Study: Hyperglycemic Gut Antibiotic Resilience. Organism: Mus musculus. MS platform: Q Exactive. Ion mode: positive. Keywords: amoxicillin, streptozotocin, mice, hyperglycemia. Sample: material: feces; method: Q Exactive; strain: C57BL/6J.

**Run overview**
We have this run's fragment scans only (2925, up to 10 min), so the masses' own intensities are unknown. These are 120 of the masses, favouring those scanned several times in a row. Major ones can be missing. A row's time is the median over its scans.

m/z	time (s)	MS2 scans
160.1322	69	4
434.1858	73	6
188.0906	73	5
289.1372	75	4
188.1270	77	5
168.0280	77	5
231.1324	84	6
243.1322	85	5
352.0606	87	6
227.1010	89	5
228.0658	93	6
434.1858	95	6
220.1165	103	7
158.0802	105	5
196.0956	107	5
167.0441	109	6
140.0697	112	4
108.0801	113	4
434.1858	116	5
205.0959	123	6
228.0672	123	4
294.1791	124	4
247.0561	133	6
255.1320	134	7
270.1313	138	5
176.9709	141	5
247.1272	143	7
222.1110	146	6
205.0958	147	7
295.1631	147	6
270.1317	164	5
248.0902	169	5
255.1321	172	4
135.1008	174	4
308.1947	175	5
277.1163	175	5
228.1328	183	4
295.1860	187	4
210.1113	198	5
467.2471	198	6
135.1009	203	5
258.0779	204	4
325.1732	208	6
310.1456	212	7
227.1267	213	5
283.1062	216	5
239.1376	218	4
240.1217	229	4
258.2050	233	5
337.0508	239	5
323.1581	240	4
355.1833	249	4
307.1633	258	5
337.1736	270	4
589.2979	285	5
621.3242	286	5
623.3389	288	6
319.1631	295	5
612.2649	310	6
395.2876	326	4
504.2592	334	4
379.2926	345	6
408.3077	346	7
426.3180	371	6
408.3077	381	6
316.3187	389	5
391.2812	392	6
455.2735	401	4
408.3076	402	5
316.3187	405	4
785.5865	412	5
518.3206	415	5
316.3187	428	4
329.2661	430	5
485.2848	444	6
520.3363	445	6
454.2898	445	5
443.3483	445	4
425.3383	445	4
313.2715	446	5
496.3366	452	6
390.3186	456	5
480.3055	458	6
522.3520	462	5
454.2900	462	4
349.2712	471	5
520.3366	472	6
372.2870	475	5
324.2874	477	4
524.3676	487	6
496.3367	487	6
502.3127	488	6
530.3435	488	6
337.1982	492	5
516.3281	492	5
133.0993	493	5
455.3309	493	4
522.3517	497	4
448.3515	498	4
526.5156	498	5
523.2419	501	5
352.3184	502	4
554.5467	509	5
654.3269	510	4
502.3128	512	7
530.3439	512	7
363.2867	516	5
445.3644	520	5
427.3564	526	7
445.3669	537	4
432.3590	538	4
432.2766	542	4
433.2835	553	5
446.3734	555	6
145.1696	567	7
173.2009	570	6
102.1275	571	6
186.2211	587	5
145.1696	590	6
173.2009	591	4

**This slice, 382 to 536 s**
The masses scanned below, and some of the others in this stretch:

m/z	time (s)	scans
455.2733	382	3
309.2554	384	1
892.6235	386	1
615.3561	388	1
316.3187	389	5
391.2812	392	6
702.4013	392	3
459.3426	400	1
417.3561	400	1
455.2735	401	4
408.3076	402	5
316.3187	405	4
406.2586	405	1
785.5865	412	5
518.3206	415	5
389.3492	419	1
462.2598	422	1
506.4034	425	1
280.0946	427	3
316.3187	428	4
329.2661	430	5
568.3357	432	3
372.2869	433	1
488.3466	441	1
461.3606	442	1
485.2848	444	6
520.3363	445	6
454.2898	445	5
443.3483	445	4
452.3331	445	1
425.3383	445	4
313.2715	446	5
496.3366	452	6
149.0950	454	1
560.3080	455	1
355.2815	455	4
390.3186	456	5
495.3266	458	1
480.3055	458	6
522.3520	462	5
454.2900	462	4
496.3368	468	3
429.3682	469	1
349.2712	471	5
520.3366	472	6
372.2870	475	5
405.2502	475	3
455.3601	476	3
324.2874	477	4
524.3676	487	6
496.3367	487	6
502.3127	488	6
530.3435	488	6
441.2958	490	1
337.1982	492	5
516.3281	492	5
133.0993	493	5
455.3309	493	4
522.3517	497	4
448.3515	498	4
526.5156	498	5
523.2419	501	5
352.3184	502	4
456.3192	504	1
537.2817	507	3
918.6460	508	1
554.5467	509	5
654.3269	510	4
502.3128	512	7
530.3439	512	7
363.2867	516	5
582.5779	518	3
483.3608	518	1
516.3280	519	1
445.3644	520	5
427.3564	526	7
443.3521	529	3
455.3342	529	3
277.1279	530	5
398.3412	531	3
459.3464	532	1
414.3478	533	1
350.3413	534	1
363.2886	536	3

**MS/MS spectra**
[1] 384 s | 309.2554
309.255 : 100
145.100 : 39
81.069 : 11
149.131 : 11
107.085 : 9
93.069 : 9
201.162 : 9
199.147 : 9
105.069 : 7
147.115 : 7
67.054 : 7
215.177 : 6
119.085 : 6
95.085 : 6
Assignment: Tentative composition C23H33+. Possibly formed in the source. Estimated probability 0.69.
Peak assignments: 309.255: C23H33+ (precursor); 215.177: C16H23+ (C7H10 lost); 201.162: C15H21+; 199.147: C15H19+; 149.131: C11H17+; 147.115: C11H15+; 145.100: C11H13+; 119.085: C9H11+; 107.085: C8H11+; 105.069: C8H9+; 95.085: C7H11+; 93.069: C7H9+; 81.069: C6H9+; 67.054: C5H7+

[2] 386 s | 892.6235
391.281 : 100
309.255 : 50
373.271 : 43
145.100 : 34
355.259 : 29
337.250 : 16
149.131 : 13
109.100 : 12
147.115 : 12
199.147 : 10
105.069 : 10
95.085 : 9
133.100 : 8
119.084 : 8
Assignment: Low-mass fragments fit 149.131 C11H17+, 147.115 C11H15+, 145.100 C11H13+, 133.100 C10H13+, 119.084 C9H11+, 109.100 C8H13+, 105.069 C8H9+, 95.085 C7H11+. No formula scored well. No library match.

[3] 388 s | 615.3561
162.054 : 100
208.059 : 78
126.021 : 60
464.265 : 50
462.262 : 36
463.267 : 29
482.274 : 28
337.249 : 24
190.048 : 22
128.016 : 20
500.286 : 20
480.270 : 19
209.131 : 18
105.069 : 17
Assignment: Tentative composition C34H51N2O8+. Estimated probability 0.54.
Peak assignments: 500.286: C28H40N2O6+•; 482.274: C28H38N2O5+•; 480.270: C29H38NO5+; 464.265: C28H36N2O4+•; 463.267: C26H39O7+; 337.249: C24H33O+; 209.131: C16H17+; 208.059: C10H10NO4+; 190.048: C10H8NO3+; 162.054: C9H8NO2+; 105.069: C8H9+

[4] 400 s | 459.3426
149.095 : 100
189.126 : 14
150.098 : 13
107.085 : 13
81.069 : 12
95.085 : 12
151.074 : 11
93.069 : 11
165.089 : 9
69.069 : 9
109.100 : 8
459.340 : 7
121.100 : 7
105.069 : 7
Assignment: Formula candidates: C29H47O4+, score 0.65. If C29H47O4+: assigned product ions: 189.126 C13H17O+, 165.089 C10H13O2+, 151.074 C9H11O2+, 149.095 C10H13O+, 121.100 C9H13+, 109.100 C8H13+, 107.085 C8H11+, 105.069 C8H9+, 95.085 C7H11+, 93.069 C7H9+, 81.069 C6H9+, 69.069 C5H9+. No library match.

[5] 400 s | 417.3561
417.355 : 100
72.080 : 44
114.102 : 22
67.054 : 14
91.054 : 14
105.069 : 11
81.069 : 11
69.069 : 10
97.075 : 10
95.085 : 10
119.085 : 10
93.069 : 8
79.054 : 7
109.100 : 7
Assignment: Ion C25H45N4O+, likely [M+H]+ of C25H44N4O; structure open. Estimated probability 0.75.
Peak assignments: 417.355: C25H45N4O+ (precursor); 119.085: C9H11+; 114.102: C5H12N3+; 109.100: C8H13+; 105.069: C8H9+; 97.075: C5H9N2+; 95.085: C7H11+; 93.069: C7H9+; 91.054: C7H7+; 81.069: C6H9+; 79.054: C6H7+; 72.080: C4H10N+; 69.069: C5H9+; 67.054: C5H7+

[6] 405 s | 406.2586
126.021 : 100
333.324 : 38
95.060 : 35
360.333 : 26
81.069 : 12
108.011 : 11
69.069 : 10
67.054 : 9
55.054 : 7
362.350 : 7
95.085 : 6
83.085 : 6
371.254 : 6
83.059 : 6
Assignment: Ion C20H40NO5S+, likely [M+H]+ of C20H39NO5S; structure open. Estimated probability 0.82. Likely class: Fatty Acyls. A better scan would help confirm this.
Peak assignments: 126.021: C2H8NO3S+; 108.011: C2H6NO2S+; 95.085: C7H11+; 83.085: C6H11+; 81.069: C6H9+; 69.069: C5H9+; 67.054: C5H7+; 55.054: C4H7+

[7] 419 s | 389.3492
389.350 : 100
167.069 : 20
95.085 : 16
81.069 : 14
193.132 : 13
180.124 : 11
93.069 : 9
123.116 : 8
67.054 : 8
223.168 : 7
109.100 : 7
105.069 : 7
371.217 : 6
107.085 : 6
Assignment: Low-mass fragments fit 123.116 C9H15+, 109.100 C8H13+, 107.085 C8H11+, 105.069 C8H9+, 95.085 C7H11+, 93.069 C7H9+, 81.069 C6H9+, 67.054 C5H7+. No formula scored well. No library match.

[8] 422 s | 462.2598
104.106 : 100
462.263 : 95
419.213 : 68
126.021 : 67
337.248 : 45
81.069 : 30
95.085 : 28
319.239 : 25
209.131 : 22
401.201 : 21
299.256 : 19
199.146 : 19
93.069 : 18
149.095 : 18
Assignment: Low-mass fragments fit 104.106 C5H14NO+, 95.085 C7H11+, 93.069 C7H9+, 81.069 C6H9+. No formula scored well. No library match.

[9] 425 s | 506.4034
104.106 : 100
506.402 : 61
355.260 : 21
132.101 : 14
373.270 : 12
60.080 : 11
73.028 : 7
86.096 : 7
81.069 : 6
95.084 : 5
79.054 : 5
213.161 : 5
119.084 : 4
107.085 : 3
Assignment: Low-mass fragments fit 132.101 C6H14NO2+, 104.106 C5H14NO+, 95.084 C7H11+, 86.096 C5H12N+, 81.069 C6H9+, 79.054 C6H7+, 73.028 C3H5O2+, 60.080 C3H10N+. Formula candidates: C27H56NO7+, score 0.10. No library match.

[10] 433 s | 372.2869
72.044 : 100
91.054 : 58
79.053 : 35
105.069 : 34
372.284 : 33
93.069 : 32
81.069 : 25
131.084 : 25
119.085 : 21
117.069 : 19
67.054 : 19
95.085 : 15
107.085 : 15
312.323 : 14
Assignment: Ion C24H38NO2+, likely [M+H]+ of C24H37NO2; structure open. Estimated probability 0.80.
Peak assignments: 372.284: C24H38NO2+ (precursor); 131.084: C10H11+; 119.085: C9H11+; 117.069: C9H9+; 107.085: C8H11+; 105.069: C8H9+; 95.085: C7H11+; 93.069: C7H9+; 91.054: C7H7+; 81.069: C6H9+; 79.053: C6H7+; 72.044: C3H6NO+; 67.054: C5H7+

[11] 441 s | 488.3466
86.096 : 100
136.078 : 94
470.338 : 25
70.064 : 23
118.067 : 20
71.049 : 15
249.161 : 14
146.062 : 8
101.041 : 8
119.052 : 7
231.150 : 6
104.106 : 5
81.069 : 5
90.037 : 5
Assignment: Tentatively the lipid LPC O-18:2 (C26H52NO6P, [M+H-H2O]+). Another ion of the same compound would help confirm this. Estimated probability 0.53.
Peak assignments: 470.338: C26H49NO4P+ (H2O lost); 249.161: C19H21+; 104.106: C5H14NO+; 86.096: C5H12N+; 81.069: C6H9+; 71.049: C4H7O+; 70.064: C4H8N+

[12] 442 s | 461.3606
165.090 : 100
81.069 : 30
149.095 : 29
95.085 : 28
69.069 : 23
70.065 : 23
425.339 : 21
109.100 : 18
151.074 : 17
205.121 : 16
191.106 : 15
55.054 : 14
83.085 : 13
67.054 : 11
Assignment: Losses from the precursor: 2 H2O to 425.339. Low-mass fragments fit 149.095 C10H13O+, 109.100 C8H13+, 95.085 C7H11+, 83.085 C6H11+, 81.069 C6H9+, 70.065 C4H8N+, 69.069 C5H9+, 67.054 C5H7+, 55.054 C4H7+. No formula scored well. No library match.

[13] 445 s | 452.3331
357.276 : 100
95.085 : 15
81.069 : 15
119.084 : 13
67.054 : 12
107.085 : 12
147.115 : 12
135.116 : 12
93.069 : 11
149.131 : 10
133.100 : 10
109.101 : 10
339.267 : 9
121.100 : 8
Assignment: Ion C26H46NO5+, likely [M+NH4]+ of C26H42O5; structure open. Estimated probability 0.95. Likely class: Steroids and steroid derivatives.
Structure candidates for C26H42O5 [M+NH4]+, most likely first: CC(=O)OC1CC2C(CCC3CC(O)CCC32C)C2CCC(C(C)CCC(=O)O)C12C: 0.15; CC(=O)OC1CC2CC(O)CCC2(C)C2CCC3(C)C(C(C)CCC(=O)O)CCC3C12: 0.14; CC(=O)OC1CCC2(C)C(C1)CC(O)C1C2CCC2(C)C(C(C)CCC(=O)O)CCC12: 0.05; CC(=O)OC1CCC2(C)C(CCC3C2CC(O)C2(C)C(C(C)CCC(=O)O)CCC32)C1: 0.05; CC(=O)OC1CCC2(C)C3CCC4(C)C(C(C)CCC(=O)O)CCC4C3CCC2(O)C1: 0.04; not listed: 0.57
Peak assignments: 357.276: C24H37O2+; 339.267: C24H35O+; 149.131: C11H17+; 147.115: C11H15+; 135.116: C10H15+; 133.100: C10H13+; 121.100: C9H13+; 119.084: C9H11+; 109.101: C8H13+; 107.085: C8H11+; 95.085: C7H11+; 93.069: C7H9+; 81.069: C6H9+; 67.054: C5H7+

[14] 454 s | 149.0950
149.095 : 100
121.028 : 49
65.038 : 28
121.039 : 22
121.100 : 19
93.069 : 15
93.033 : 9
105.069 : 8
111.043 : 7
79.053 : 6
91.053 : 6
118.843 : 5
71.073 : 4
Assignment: Ion formula C10H13O+; adduct and structure open. Estimated probability 1.00.
Peak assignments: 149.095: C10H13O+ (precursor); 121.100: C9H13+ (CO lost); 105.069: C8H9+ (C2H4O lost); 93.069: C7H9+ (C3H4O lost); 93.033: C6H5O+ (C4H8 lost); 91.053: C7H7+ (C3H6O lost); 79.053: C6H7+ (C4H6O lost); 65.038: C5H5+ (C5H8O lost)

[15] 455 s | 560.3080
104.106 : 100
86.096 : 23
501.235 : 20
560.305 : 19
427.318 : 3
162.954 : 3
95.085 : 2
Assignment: Likely the lipid LPC 18:1 (C26H52NO7P, [M+K]+). Estimated probability 0.89.
Peak assignments: 560.305: C26H52KNO7P+ (precursor); 501.235: C23H43KO7P+ (C3H9N lost); 104.106: C5H14NO+; 86.096: C5H12N+

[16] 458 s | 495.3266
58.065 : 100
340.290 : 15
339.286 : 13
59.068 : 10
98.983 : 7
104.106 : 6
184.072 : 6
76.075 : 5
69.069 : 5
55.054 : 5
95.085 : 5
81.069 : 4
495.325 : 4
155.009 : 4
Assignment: Tentative composition C24H43N6O5+. The call may need more than this one scan. Estimated probability 0.55.
Peak assignments: 495.325: C24H43N6O5+ (precursor); 104.106: C5H14NO+; 95.085: C7H11+; 81.069: C6H9+; 76.075: C3H10NO+; 69.069: C5H9+; 58.065: C3H8N+; 55.054: C4H7+

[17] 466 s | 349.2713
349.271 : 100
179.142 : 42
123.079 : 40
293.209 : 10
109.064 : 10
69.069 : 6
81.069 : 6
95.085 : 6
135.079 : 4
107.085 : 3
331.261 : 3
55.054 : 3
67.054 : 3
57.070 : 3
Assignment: [M+H]+ of C22H36O3; a weak lead is 12,15-Epoxy-13,14-dimethyleicosa-10,12,14-trienoic acid, CCCCCc1oc(C=CCCCCCCCCC(=O)O)c(C)c1C or something close to it. Estimated probability 0.55.
Peak assignments: 349.271: C22H37O3+ (precursor); 331.261: C22H35O2+ (H2O lost); 293.209: C18H29O3+ (C4H8 lost); 179.142: C12H19O+; 135.079: C9H11O+; 123.079: C8H11O+; 109.064: C7H9O+; 107.085: C8H11+; 95.085: C7H11+; 81.069: C6H9+; 69.069: C5H9+; 67.054: C5H7+; 57.070: C4H9+; 55.054: C4H7+

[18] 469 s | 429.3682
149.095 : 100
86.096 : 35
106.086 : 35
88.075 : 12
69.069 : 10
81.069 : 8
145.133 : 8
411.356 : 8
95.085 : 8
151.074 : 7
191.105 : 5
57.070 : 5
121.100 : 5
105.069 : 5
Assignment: Low-mass fragments fit 149.095 C10H13O+, 145.133 C7H17N2O+, 106.086 C4H12NO2+, 95.085 C7H11+, 88.075 C4H10NO+, 86.096 C5H12N+, 81.069 C6H9+, 69.069 C5H9+. No formula scored well. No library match.

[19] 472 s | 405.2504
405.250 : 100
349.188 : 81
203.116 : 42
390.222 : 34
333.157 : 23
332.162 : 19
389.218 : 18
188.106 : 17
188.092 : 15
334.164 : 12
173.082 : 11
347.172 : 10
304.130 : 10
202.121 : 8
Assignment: Tentative composition C26H33N2O2+. Estimated probability 0.64.
Structure candidates for C26H32N2O2 [M+H]+, most likely first: CCOc1ccc2c(c1)C(C)=CC(C)(C)N2c1cc(O)cc2c1NC(C)(C)C=C2C: 0.17; not listed: 0.83
Peak assignments: 405.250: C26H33N2O2+ (precursor); 389.218: C25H29N2O2+ (CH4 lost); 349.188: C22H25N2O2+ (C4H8 lost); 347.172: C22H23N2O2+ (C4H10 lost); 334.164: C21H22N2O2+•; 333.157: C21H21N2O2+ (C5H12 lost); 332.162: C22H22NO2+ (C4H11N lost); 304.130: C20H18NO2+; 203.116: C12H15N2O+; 202.121: C13H16NO+; 188.106: C12H14NO+; 188.092: C11H12N2O+•; 173.082: C11H11NO+•

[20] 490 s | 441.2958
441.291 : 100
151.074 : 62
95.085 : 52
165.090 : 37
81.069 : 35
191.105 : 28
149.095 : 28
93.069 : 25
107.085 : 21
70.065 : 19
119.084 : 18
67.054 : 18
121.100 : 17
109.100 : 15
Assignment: Low-mass fragments fit 149.095 C10H13O+, 121.100 C9H13+, 119.084 C9H11+, 109.100 C8H13+, 107.085 C8H11+, 95.085 C7H11+, 93.069 C7H9+, 81.069 C6H9+, 70.065 C4H8N+, 67.054 C5H7+. No formula scored well. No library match.

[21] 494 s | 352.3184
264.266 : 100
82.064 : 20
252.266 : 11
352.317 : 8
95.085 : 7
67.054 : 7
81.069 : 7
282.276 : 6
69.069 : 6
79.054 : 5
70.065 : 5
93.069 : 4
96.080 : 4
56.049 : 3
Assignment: Likely the lipid Cer 22:1;O2 (C22H43NO3, [M+H-H2O]+). Estimated probability 0.78.
Peak assignments: 352.317: C22H42NO2+ (precursor); 282.276: C18H36NO+ (C4H6O lost); 264.266: C18H34N+ (C4H8O2 lost); 252.266: C17H34N+; 96.080: C6H10N+; 95.085: C7H11+; 93.069: C7H9+; 82.064: C5H8N+; 81.069: C6H9+; 79.054: C6H7+; 70.065: C4H8N+; 69.069: C5H9+; 67.054: C5H7+

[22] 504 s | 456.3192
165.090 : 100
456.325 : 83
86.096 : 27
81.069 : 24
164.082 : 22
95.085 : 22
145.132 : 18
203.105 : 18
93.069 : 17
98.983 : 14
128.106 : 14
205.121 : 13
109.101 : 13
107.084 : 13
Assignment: Formula candidates: C27H42N3O3+, score 0.86. If right, neutral C27H41N3O3, [M+H]+. If C27H42N3O3+: fragment formulas: 205.121 C13H17O2+, 203.105 C13H15O2+, 165.090 C10H13O2+, 145.132 C7H17N2O+, 128.106 C7H14NO+, 109.101 C8H13+, 107.084 C8H11+, 95.085 C7H11+, 93.069 C7H9+, 86.096 C5H12N+, 81.069 C6H9+. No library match.

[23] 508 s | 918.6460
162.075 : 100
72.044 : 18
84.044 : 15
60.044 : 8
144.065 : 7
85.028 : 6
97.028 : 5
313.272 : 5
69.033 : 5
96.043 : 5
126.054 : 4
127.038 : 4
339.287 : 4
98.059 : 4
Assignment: Low-mass fragments fit 144.065 C6H10NO3+, 97.028 C5H5O2+, 85.028 C4H5O2+, 84.044 C4H6NO+, 72.044 C3H6NO+, 60.044 C2H6NO+. No formula scored well. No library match.

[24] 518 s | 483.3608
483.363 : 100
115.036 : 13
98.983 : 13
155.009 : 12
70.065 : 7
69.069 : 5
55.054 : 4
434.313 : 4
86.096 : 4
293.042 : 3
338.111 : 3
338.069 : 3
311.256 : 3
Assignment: Low-mass fragments fit 86.096 C5H12N+, 70.065 C4H8N+, 69.069 C5H9+, 55.054 C4H7+. No formula scored well. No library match.

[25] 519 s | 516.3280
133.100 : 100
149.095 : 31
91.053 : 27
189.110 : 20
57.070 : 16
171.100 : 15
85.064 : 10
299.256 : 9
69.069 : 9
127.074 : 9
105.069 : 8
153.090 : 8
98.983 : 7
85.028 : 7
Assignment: Ion C30H46NO6+, likely [M+NH4]+ of C30H42O6; structure open. Estimated probability 0.74.
Peak assignments: 299.256: C18H35O3+; 189.110: C9H17O4+; 171.100: C9H15O3+; 153.090: C9H13O2+; 149.095: C10H13O+; 133.100: C10H13+; 127.074: C7H11O2+; 105.069: C8H9+; 91.053: C7H7+; 85.064: C5H9O+; 85.028: C4H5O2+; 69.069: C5H9+; 57.070: C4H9+

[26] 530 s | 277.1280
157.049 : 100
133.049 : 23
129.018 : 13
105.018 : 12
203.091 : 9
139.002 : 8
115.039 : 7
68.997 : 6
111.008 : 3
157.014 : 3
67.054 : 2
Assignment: Formula candidates: C13H17N4O3+, score 0.66. If right, neutral C13H16N4O3, [M+H]+. If C13H17N4O3+: fragment formulas: 203.091 C10H11N4O+, 157.049 C8H5N4+, 133.049 C6H5N4+, 115.039 C5H7O3+, 105.018 C4HN4+, 68.997 C3HO2+. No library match.

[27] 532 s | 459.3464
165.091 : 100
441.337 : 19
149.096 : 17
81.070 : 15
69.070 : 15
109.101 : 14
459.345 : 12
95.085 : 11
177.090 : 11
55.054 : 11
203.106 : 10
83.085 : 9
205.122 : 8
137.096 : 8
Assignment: Ion formula C29H47O4+; adduct and structure open. Estimated probability 0.93. Likely class: Prenol lipids. A better scan would help confirm this.
Peak assignments: 459.345: C29H47O4+ (precursor); 203.106: C13H15O2+; 177.090: C11H13O2+; 165.091: C10H13O2+; 149.096: C10H13O+; 109.101: C8H13+; 95.085: C7H11+; 83.085: C6H11+; 81.070: C6H9+; 69.070: C5H9+; 55.054: C4H7+

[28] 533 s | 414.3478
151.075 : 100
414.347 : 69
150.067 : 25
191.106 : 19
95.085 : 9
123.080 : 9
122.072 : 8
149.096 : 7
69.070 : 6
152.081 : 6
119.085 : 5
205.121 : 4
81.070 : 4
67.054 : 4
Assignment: Low-mass fragments fit 123.080 C8H11O+, 95.085 C7H11+, 69.070 C5H9+. No formula scored well. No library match.

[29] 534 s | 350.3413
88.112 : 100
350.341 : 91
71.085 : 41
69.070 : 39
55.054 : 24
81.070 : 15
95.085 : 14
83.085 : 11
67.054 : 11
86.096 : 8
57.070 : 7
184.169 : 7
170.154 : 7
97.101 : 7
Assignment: [M+H]+ of C23H43NO; probably amylamine-C18:2, CCCCCC=CCC=CCCCCCCCC(=O)NCCCCC or a near isomer. Estimated probability 0.87. Likely class: Fatty Acyls.
Structure candidates for C23H43NO [M+H]+, most likely first: amylamine-C18:2, CCCCCC=CCC=CCCCCCCCC(=O)NCCCCC: 0.36; not listed: 0.64
Peak assignments: 350.341: C23H44NO+ (precursor); 97.101: C7H13+; 95.085: C7H11+; 88.112: C5H14N+; 86.096: C5H12N+; 83.085: C6H11+; 81.070: C6H9+; 71.085: C5H11+; 69.070: C5H9+; 67.054: C5H7+; 57.070: C4H9+; 55.054: C4H7+

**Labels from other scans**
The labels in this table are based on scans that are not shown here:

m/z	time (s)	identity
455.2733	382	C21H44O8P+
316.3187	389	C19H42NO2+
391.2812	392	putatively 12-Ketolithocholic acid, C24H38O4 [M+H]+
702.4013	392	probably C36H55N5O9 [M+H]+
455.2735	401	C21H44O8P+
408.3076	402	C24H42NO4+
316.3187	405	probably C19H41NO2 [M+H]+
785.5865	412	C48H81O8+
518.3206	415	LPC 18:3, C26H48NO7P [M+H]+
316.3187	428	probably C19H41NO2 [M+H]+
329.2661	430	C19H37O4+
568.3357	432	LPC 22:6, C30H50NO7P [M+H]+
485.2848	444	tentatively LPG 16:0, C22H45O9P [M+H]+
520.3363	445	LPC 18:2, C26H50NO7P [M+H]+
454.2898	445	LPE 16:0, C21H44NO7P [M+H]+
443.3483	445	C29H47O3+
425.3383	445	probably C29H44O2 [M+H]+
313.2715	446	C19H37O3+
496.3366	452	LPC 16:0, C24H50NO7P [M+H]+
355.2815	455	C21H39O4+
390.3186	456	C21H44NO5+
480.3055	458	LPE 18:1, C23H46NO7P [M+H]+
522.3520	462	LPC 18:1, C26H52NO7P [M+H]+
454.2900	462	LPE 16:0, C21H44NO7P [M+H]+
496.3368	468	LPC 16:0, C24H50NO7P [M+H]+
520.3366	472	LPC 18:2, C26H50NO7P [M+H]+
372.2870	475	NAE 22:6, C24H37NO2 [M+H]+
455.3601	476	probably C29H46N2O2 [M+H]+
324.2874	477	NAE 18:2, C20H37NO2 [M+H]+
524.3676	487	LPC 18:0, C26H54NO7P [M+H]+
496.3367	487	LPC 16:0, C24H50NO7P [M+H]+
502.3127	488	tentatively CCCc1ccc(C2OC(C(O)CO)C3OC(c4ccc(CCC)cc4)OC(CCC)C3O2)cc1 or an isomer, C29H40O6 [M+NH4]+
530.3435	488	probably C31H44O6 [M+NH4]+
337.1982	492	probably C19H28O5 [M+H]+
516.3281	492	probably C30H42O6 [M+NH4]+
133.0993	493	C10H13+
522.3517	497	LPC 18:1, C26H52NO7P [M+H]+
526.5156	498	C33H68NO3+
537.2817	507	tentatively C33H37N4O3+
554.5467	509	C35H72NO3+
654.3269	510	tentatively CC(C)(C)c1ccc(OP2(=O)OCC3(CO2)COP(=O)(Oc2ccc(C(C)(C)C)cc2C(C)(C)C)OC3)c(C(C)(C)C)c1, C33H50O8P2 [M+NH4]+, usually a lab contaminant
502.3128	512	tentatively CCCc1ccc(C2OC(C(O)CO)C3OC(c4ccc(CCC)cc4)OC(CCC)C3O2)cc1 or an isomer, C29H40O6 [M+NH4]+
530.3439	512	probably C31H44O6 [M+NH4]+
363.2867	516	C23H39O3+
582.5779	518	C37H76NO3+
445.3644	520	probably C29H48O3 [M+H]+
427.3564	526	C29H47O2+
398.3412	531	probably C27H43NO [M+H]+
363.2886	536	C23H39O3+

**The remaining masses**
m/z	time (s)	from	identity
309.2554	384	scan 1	tentatively C23H33+
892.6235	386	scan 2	unknown
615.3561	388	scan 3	tentatively C34H51N2O8+
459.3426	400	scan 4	unknown
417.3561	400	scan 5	probably C25H44N4O [M+H]+
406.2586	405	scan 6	probably C20H39NO5S [M+H]+
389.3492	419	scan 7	unknown
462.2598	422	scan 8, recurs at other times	unknown (perhaps background, or a peak's tail)
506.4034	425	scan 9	unknown
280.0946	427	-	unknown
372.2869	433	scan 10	probably C24H37NO2 [M+H]+
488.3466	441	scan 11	tentatively LPC O-18:2, C26H52NO6P [M+H-H2O]+
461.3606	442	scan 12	unknown
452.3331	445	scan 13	probably C26H42O5 [M+NH4]+
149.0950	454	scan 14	C10H13O+
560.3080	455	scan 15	likely LPC 18:1, C26H52NO7P [M+K]+
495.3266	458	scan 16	tentatively C24H43N6O5+
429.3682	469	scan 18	unknown
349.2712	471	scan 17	tentatively 12,15-Epoxy-13,14-dimethyleicosa-10,12,14-trienoic acid or an isomer, C22H36O3 [M+H]+
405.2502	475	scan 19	tentatively C26H33N2O2+
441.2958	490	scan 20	unknown
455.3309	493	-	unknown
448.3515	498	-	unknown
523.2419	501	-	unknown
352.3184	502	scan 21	likely Cer 22:1;O2, C22H43NO3 [M+H-H2O]+
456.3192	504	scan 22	unknown
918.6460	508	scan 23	unknown
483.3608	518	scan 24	unknown
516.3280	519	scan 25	probably C30H42O6 [M+NH4]+
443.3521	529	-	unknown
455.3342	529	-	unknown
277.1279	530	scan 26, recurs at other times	unknown (perhaps background, or a peak's tail)
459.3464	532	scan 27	probably C29H47O4+
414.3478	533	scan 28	unknown
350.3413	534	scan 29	likely amylamine-C18:2 or an isomer, C23H43NO [M+H]+